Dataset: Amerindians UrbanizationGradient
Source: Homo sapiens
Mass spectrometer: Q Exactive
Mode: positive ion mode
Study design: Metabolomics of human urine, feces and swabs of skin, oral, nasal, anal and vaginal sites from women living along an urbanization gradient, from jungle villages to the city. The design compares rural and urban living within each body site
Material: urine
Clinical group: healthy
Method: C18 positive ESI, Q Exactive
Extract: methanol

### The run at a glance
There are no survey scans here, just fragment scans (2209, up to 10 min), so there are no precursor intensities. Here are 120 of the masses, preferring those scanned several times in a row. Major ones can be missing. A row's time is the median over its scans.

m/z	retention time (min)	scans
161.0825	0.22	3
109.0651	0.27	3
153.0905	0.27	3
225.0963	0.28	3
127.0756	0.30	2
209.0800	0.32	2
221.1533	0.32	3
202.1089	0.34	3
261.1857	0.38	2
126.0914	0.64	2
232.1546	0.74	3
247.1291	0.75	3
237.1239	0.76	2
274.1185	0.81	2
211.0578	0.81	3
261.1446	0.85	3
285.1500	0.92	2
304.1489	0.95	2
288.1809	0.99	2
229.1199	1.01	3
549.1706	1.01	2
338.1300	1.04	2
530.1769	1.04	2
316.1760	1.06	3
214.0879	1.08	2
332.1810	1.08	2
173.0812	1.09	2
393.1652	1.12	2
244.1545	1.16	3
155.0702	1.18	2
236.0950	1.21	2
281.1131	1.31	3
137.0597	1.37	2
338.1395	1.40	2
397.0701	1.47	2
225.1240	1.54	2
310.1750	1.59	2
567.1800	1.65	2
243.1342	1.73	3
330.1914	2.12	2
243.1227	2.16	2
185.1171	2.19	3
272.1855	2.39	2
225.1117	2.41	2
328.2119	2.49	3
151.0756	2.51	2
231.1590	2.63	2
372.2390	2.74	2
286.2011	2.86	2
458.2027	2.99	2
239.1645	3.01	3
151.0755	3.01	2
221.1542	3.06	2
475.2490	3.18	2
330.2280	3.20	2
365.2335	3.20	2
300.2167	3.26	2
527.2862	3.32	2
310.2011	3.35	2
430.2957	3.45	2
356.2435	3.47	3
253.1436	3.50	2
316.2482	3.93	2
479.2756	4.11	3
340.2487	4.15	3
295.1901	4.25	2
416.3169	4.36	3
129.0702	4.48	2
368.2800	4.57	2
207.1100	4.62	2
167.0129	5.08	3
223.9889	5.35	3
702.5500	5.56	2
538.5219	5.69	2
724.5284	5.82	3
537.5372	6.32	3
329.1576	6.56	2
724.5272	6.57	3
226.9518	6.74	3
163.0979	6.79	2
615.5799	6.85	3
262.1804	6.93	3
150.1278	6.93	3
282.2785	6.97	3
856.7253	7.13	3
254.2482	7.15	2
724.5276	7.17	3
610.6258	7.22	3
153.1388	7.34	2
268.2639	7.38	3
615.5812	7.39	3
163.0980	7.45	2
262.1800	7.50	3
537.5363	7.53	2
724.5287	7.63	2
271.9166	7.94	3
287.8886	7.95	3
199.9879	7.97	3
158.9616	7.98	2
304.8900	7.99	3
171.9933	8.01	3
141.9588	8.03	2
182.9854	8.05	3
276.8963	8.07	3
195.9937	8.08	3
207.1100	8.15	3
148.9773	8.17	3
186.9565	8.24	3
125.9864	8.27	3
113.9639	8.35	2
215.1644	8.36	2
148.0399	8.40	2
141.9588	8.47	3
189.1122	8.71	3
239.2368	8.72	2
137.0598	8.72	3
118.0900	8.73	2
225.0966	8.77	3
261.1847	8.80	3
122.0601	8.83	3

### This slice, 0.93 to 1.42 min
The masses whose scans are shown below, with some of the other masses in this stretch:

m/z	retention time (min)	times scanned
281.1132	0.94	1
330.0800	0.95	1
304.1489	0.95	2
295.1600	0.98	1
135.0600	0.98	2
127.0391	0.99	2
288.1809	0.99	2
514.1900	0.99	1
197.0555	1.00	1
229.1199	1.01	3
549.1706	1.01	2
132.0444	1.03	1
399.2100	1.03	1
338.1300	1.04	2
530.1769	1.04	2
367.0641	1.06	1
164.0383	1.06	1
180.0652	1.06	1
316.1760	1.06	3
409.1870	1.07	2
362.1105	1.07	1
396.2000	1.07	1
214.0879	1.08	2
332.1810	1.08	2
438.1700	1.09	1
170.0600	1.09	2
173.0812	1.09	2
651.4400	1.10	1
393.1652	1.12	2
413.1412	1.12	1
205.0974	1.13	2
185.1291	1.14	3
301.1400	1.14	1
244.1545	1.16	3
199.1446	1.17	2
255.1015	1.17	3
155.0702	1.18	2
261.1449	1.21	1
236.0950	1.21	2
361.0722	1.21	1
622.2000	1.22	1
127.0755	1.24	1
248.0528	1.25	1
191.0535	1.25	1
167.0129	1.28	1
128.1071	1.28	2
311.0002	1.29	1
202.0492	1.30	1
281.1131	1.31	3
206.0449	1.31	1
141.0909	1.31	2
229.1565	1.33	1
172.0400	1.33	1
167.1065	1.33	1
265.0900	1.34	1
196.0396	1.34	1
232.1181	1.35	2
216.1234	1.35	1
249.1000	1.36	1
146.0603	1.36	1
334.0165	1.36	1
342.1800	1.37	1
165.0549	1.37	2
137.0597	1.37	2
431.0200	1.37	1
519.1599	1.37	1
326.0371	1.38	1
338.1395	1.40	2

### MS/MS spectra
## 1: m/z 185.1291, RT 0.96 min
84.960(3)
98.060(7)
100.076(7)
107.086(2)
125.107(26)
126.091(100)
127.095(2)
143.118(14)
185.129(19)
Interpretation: Likely formula C9H16N2O2 ([M+H]+, ion C9H17N2O2+). (p = 0.87).
Annotated peaks:
  185.129 C9H17N2O2+ (precursor)
  143.118 C7H15N2O+ (loss of C2H2O)
  126.091 C7H12NO+ (loss of C2H5NO)
  125.107 C7H13N2+ (loss of C2H4O2)
  100.076 C5H10NO+ (loss of C4H7NO)
  98.060 C5H8NO+ (loss of C4H9NO)
Structure candidates for C9H16N2O2 [M+H]+, most likely first:
  0.26 N-[3-(2-oxopyrrolidin-1-yl)propyl]acetamide, CC(=O)NCCCN1CCCC1=O
  0.74 none of these

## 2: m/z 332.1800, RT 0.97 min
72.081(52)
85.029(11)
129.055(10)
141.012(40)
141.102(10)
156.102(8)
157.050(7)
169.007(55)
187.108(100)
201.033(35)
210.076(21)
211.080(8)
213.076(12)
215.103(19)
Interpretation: Likely formula C14H25N3O6 ([M+H]+, ion C14H26N3O6+). (p = 0.88).
Annotated peaks:
  215.103 C9H15N2O4+ (loss of C5H11NO2)
  213.076 C10H13O5+ (loss of C4H13N3O)
  187.108 C8H15N2O3+ (loss of C6H11NO3)
  157.050 C7H9O4+ (loss of C7H17N3O2)
  156.102 C8H14NO2+ (loss of C6H12N2O4)
  141.102 C7H13N2O+ (loss of C7H13NO5)
  129.055 C6H9O3+
  85.029 C4H5O2+
  72.081 C4H10N+

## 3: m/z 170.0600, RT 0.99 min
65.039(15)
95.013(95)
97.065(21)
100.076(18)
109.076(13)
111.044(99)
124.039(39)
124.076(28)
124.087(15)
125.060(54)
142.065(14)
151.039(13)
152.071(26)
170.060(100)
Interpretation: Ion formula probably C11H8NO+. Possibly formed in the source. Much of the strong signal is not assigned to this ion.

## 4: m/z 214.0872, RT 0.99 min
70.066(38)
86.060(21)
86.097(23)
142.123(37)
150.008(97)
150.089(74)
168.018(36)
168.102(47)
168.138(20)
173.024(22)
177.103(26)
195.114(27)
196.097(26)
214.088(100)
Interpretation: Ion formula probably C8H17NNaO2S+. This ion alone may not settle the call.

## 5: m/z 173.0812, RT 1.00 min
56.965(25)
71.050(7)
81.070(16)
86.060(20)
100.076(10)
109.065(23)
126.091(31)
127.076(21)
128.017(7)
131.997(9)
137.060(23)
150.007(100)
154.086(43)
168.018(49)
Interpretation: Composition C8H13O4+; not identified further. Much of the strong signal is not assigned to this ion.

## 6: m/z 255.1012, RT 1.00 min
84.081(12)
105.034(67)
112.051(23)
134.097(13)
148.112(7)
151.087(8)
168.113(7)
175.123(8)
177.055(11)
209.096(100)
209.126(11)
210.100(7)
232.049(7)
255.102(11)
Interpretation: Mass differences fit CH2O2 to 209.096, C6H6 to 177.055. Low-mass fragments fit 168.113 C8H14N3O+, 151.087 C8H11N2O+, 148.112 C10H14N+, 134.097 C9H12N+, 112.051 C4H6N3O+, 84.081 C5H10N+.

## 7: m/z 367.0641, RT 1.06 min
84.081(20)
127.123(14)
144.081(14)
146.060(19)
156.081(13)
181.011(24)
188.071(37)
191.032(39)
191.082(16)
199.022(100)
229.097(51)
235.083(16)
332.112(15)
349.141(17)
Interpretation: Mass differences fit C6H8O6 to 191.032. Low-mass fragments fit 156.081 C11H10N+, 144.081 C10H10N+, 127.123 C7H15N2+, 84.081 C5H10N+.

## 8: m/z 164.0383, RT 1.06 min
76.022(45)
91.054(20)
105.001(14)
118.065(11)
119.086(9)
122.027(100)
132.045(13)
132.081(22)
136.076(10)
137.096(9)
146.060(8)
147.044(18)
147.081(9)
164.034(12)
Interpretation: [M+H]+ of C5H9NO3S; a weak lead is N-acetyl-l-cysteine, CC(=O)NC(CS)C(=O)O or something close to it. (p = 0.68). Class: Carboxylic acids and derivatives.
Annotated peaks:
  122.027 C3H8NO2S+ (loss of C2H2O)
  105.001 C3H5O2S+ (loss of C2H5NO)
  76.022 C2H6NS+ (loss of C3H4O3)
Structure candidates for C5H9NO3S [M+H]+, most likely first:
  0.41 N-acetyl-l-cysteine, CC(=O)NC(CS)C(=O)O
  0.59 none of these

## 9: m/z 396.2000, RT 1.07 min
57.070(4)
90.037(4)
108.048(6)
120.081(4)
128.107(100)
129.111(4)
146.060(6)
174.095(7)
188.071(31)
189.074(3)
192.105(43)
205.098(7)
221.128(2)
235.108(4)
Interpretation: Formula candidates: C24H30NO2S+ 0.39. Low-mass fragments fit 128.107 C7H14NO+.

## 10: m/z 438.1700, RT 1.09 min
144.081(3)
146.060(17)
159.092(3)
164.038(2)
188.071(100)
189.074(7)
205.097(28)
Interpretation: Likely formula C20H27N3O6S ([M+H]+, ion C20H28N3O6S+). (p = 0.80). Class: Carboxylic acids and derivatives.
Annotated peaks:
  205.097 C11H13N2O2+
  188.071 C11H10NO2+
  146.060 C9H8NO+

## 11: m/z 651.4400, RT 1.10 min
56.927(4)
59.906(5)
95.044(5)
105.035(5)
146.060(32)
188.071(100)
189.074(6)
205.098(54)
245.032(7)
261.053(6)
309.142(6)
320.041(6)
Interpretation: Ion formula probably C39H59N2O6+. (p = 0.60).
Annotated peaks:
  205.098 C11H13N2O2+
  188.071 C11H10NO2+
  146.060 C9H8NO+

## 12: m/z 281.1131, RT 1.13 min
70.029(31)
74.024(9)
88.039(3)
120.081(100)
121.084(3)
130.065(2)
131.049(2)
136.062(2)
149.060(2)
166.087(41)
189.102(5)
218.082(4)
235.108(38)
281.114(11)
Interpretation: [M+H]+ of C13H16N2O5; best candidate, uncertain: beta-aspartyl-phenylalanine, NC(CC(=O)NC(Cc1ccccc1)C(=O)O)C(=O)O. (p = 0.62).
Annotated peaks:
  281.114 C13H17N2O5+ (precursor)
  235.108 C12H15N2O3+ (loss of CH2O2)
  189.102 C11H13N2O+ (loss of C2H4O4)
  166.087 C9H12NO2+ (loss of C4H5NO3)
  120.081 C8H10N+ (loss of C5H7NO5)
  74.024 C2H4NO2+
  70.029 C3H4NO+
Structure candidates for C13H16N2O5 [M+H]+, most likely first:
  0.62 beta-aspartyl-phenylalanine, NC(CC(=O)NC(Cc1ccccc1)C(=O)O)C(=O)O
  0.05 Asp-Phe, NC(CC(=O)O)C(=O)NC(Cc1ccccc1)C(=O)O
  0.33 none of these

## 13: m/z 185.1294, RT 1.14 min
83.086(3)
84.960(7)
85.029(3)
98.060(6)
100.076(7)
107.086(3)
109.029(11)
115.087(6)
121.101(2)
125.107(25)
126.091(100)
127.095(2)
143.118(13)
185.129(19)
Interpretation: Likely formula C9H16N2O2 ([M+H]+, ion C9H17N2O2+). (p = 0.80).
Annotated peaks:
  185.129 C9H17N2O2+ (precursor)
  143.118 C7H15N2O+ (loss of C2H2O)
  126.091 C7H12NO+ (loss of C2H5NO)
  125.107 C7H13N2+ (loss of C2H4O2)
  115.087 C5H11N2O+ (loss of C4H6O)
  100.076 C5H10NO+ (loss of C4H7NO)
  98.060 C5H8NO+ (loss of C4H9NO)
Structure candidates for C9H16N2O2 [M+H]+, most likely first:
  0.35 N-[3-(2-oxopyrrolidin-1-yl)propyl]acetamide, CC(=O)NCCCN1CCCC1=O
  0.65 none of these

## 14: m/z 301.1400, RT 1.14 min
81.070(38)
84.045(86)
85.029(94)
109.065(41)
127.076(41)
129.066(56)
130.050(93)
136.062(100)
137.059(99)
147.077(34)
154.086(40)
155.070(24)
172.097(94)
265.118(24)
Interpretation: Likely formula C13H20N2O6 ([M+H]+, ion C13H21N2O6+). (p = 0.94). Class: Carboxylic acids and derivatives.
Annotated peaks:
  265.118 C13H17N2O4+ (loss of 2 H2O)
  172.097 C8H14NO3+ (loss of C5H7NO3)
  155.070 C8H11O3+ (loss of C5H10N2O3)
  154.086 C8H12NO2+ (loss of C5H9NO4)
  147.077 C5H11N2O3+ (loss of C8H10O3)
  137.059 C8H9O2+ (loss of C5H12N2O4)
  130.050 C5H8NO3+ (loss of C8H13NO3)
  129.066 C5H9N2O2+ (loss of C8H12O4)
  127.076 C7H11O2+ (loss of C6H10N2O4)
  109.065 C7H9O+ (loss of C6H12N2O5)
  85.029 C4H5O2+
  84.045 C4H6NO+
  81.070 C6H9+

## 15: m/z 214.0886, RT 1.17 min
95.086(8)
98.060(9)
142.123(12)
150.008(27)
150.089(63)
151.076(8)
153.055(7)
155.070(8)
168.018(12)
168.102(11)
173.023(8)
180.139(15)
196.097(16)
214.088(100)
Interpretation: Low-mass fragments fit 142.123 C8H16NO+, 98.060 C5H8NO+, 95.086 C7H11+.

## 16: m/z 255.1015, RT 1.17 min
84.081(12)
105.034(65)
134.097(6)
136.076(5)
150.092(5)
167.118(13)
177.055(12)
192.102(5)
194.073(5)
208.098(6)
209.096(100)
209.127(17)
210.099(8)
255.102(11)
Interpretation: Mass differences fit CH2O2 to 209.096, C6H6 to 177.055. Low-mass fragments fit 167.118 C9H15N2O+, 134.097 C9H12N+, 84.081 C5H10N+.

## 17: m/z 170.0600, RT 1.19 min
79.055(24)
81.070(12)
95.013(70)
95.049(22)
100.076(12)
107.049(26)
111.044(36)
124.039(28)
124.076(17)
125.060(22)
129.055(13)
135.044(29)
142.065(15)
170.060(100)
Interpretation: Ion formula probably C11H8NO+. Possibly formed in the source. Much of the strong signal is not assigned to this ion.

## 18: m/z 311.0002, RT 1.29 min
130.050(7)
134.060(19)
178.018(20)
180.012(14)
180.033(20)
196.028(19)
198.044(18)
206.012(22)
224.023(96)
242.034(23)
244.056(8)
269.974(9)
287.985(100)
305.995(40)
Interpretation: No confident match or formula.

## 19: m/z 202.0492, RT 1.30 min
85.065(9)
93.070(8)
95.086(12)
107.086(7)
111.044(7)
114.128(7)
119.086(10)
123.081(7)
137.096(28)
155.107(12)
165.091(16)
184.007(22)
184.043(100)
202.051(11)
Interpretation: Low-mass fragments fit 123.081 C8H11O+, 111.044 C6H7O2+, 93.070 C7H9+.

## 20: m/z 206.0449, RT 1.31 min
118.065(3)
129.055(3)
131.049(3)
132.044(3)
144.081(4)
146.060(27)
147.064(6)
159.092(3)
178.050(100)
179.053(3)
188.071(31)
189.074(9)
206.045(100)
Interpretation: Likely xanthurenic acid, O=C(O)c1cc(O)c2cccc(O)c2n1 (C10H7NO4, [M+H]+). (p = 0.75). Class: Quinolines and derivatives.
Annotated peaks:
  206.045 C10H8NO4+ (precursor)
  178.050 C9H8NO3+ (loss of CO)
Structure candidates for C10H7NO4 [M+H]+, most likely first:
  0.75 xanthurenic acid, O=C(O)c1cc(O)c2cccc(O)c2n1
  0.25 none of these

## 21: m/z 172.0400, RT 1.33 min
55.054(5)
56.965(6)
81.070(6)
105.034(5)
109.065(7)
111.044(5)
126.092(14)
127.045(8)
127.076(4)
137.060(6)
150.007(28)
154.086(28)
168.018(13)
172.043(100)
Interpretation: Low-mass fragments fit 109.065 C7H9O+.

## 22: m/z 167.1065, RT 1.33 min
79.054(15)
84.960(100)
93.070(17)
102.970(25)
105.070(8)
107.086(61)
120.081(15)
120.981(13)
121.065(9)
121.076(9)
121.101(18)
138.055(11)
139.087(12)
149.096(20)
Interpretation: Mass differences fit H2O to 149.096, CH2O2 to 121.101, C2H4O2 to 107.086. Low-mass fragments fit 149.096 C10H13O+, 139.087 C7H11N2O+, 121.101 C9H13+, 121.076 C7H9N2+, 121.065 C8H9O+, 120.081 C8H10N+, 107.086 C8H11+, 105.070 C8H9+, 93.070 C7H9+, 79.054 C6H7+.

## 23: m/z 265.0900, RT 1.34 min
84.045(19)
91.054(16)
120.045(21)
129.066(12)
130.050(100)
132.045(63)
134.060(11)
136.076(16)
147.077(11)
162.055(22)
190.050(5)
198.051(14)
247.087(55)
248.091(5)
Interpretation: Low-mass fragments fit 147.077 C5H11N2O3+, 130.050 C5H8NO3+, 129.066 C5H9N2O2+, 91.054 C7H7+, 84.045 C4H6NO+.

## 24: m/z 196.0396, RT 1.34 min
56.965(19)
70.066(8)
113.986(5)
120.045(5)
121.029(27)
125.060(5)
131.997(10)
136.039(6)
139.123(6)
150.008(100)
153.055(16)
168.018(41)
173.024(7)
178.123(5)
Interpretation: Likely calcium adduct ion: CaC6H10N3O2+. (p = 0.53)

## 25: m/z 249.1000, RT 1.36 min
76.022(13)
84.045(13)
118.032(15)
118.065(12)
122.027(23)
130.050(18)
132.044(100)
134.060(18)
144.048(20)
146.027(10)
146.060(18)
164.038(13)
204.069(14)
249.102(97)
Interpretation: Low-mass fragments fit 130.050 C5H8NO3+, 118.065 C8H8N+, 84.045 C4H6NO+.

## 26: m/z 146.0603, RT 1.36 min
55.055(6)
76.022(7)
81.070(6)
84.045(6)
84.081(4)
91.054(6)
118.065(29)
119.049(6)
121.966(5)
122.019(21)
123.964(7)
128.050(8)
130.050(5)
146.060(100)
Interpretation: Composition C9H8NO+; not identified further. Possibly formed in the source.

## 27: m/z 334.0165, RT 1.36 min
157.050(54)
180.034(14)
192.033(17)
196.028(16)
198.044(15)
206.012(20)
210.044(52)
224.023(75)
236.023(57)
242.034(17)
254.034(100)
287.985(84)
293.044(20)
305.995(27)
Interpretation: Likely calcium adduct ion: CaC12H12N3O4S+. (p = 0.57)

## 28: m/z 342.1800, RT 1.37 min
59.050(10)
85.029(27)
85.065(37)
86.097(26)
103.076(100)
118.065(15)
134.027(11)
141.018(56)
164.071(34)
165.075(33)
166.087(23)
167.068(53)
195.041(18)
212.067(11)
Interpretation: Low-mass fragments fit 166.087 C9H12NO2+, 118.065 C8H8N+, 103.076 C5H11O2+, 86.097 C5H12N+, 85.065 C5H9O+, 85.029 C4H5O2+, 59.050 C3H7O+.

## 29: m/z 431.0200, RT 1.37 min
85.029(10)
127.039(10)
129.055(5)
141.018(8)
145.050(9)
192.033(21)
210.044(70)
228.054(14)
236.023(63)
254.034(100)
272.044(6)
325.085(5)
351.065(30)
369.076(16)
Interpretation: Formula candidates: C15H15N2O9S2+ 0.13. Low-mass fragments fit 127.039 C6H7O3+, 85.029 C4H5O2+.

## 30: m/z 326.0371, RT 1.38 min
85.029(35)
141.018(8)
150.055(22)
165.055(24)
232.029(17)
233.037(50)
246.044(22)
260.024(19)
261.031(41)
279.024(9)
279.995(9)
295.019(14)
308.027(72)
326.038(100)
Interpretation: Likely Urothion, CSc1c(C(O)CO)sc2nc3nc(N)[nH]c(=O)c3nc12 (C11H11N5O3S2, [M+H]+). (p = 0.76).
Annotated peaks:
  326.038 C11H12N5O3S2+ (precursor)
  308.027 C11H10N5O2S2+ (loss of H2O)
  295.019 C10H9N5O2S2+•
  279.995 C9H6N5O2S2+ (loss of C2H6O)
  279.024 C10H9N5OS2+•
  261.031 C10H7N5O2S+•
  260.024 C10H6N5O2S+
  246.044 C10H8N5OS+ (loss of CH4O2S)
  233.037 C9H7N5OS+•
  232.029 C9H6N5OS+ (loss of C2H6O2S)
  150.055 C8H8NO2+ (loss of C3H4N4OS2)
  141.018 C4H3N3O3+•
  85.029 C4H5O2+
Structure candidates for C11H11N5O3S2 [M+H]+, most likely first:
  0.76 Urothion, CSc1c(C(O)CO)sc2nc3nc(N)[nH]c(=O)c3nc12
  0.24 none of these

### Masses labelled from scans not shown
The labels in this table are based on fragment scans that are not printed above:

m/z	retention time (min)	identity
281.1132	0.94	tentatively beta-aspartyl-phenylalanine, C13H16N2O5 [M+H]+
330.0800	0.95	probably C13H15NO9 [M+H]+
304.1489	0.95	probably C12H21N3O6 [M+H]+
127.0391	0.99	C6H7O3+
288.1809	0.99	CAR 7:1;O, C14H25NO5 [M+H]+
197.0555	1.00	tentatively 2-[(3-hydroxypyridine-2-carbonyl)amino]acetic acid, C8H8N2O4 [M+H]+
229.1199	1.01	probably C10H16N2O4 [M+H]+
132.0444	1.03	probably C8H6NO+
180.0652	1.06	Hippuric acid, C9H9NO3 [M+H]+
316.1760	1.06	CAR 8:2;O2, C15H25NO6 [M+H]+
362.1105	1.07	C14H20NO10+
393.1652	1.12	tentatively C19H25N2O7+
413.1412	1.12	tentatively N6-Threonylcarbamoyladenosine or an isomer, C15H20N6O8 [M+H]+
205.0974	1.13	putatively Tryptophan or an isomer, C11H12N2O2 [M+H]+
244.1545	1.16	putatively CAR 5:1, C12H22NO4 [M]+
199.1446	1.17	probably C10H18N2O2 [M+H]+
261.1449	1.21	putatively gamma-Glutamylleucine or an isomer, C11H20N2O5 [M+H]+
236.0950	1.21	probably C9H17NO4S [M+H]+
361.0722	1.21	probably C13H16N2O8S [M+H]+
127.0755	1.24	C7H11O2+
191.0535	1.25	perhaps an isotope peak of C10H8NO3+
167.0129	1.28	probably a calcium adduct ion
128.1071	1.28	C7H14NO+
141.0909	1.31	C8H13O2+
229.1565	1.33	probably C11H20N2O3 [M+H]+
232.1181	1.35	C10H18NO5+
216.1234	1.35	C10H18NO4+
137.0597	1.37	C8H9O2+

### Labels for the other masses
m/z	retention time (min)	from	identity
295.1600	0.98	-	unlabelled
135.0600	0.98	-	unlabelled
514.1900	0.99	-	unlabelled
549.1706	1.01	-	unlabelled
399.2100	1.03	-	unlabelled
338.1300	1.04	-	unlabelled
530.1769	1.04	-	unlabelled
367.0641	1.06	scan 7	unlabelled
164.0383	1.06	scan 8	tentatively N-acetyl-l-cysteine or an isomer, C5H9NO3S [M+H]+
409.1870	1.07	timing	probably [2M+H]+ of the molecule that gives 205.0974 (putatively Tryptophan or an isomer)
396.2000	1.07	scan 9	unlabelled
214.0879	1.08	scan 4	tentatively C8H17NNaO2S+
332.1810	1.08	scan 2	probably C14H25N3O6 [M+H]+
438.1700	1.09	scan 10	probably C20H27N3O6S [M+H]+
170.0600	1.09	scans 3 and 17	tentatively C11H8NO+ (the spectrum may be mixed)
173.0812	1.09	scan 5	probably C8H13O4+ (the spectrum may be mixed)
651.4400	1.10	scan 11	tentatively C39H59N2O6+
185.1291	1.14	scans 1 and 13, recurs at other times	probably C9H16N2O2 [M+H]+ (perhaps background, or a peak's tail)
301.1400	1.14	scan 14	probably C13H20N2O6 [M+H]+
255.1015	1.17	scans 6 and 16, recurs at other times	unlabelled (perhaps background, or a peak's tail)
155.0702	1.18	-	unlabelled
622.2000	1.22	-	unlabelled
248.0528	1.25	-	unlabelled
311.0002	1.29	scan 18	unlabelled
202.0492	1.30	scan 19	unlabelled
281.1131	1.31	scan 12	tentatively beta-aspartyl-phenylalanine, C13H16N2O5 [M+H]+
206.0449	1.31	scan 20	likely xanthurenic acid, C10H7NO4 [M+H]+
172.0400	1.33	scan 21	unlabelled
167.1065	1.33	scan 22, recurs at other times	unlabelled (perhaps background, or a peak's tail)
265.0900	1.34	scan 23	unlabelled
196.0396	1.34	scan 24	probably a calcium adduct ion
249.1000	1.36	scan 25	unlabelled
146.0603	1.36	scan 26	probably C9H8NO+
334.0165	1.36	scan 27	probably a calcium adduct ion
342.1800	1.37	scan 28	unlabelled
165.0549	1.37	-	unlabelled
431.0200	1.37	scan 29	unlabelled
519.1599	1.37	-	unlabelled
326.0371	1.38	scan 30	likely Urothion, C11H11N5O3S2 [M+H]+
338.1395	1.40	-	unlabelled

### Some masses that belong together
- At 1.13 min, 2 masses probably come from one molecule, putatively Tryptophan or an isomer (C11H12N2O2): 205.0974 [M+H]+ and 409.1870 [2M+H]+.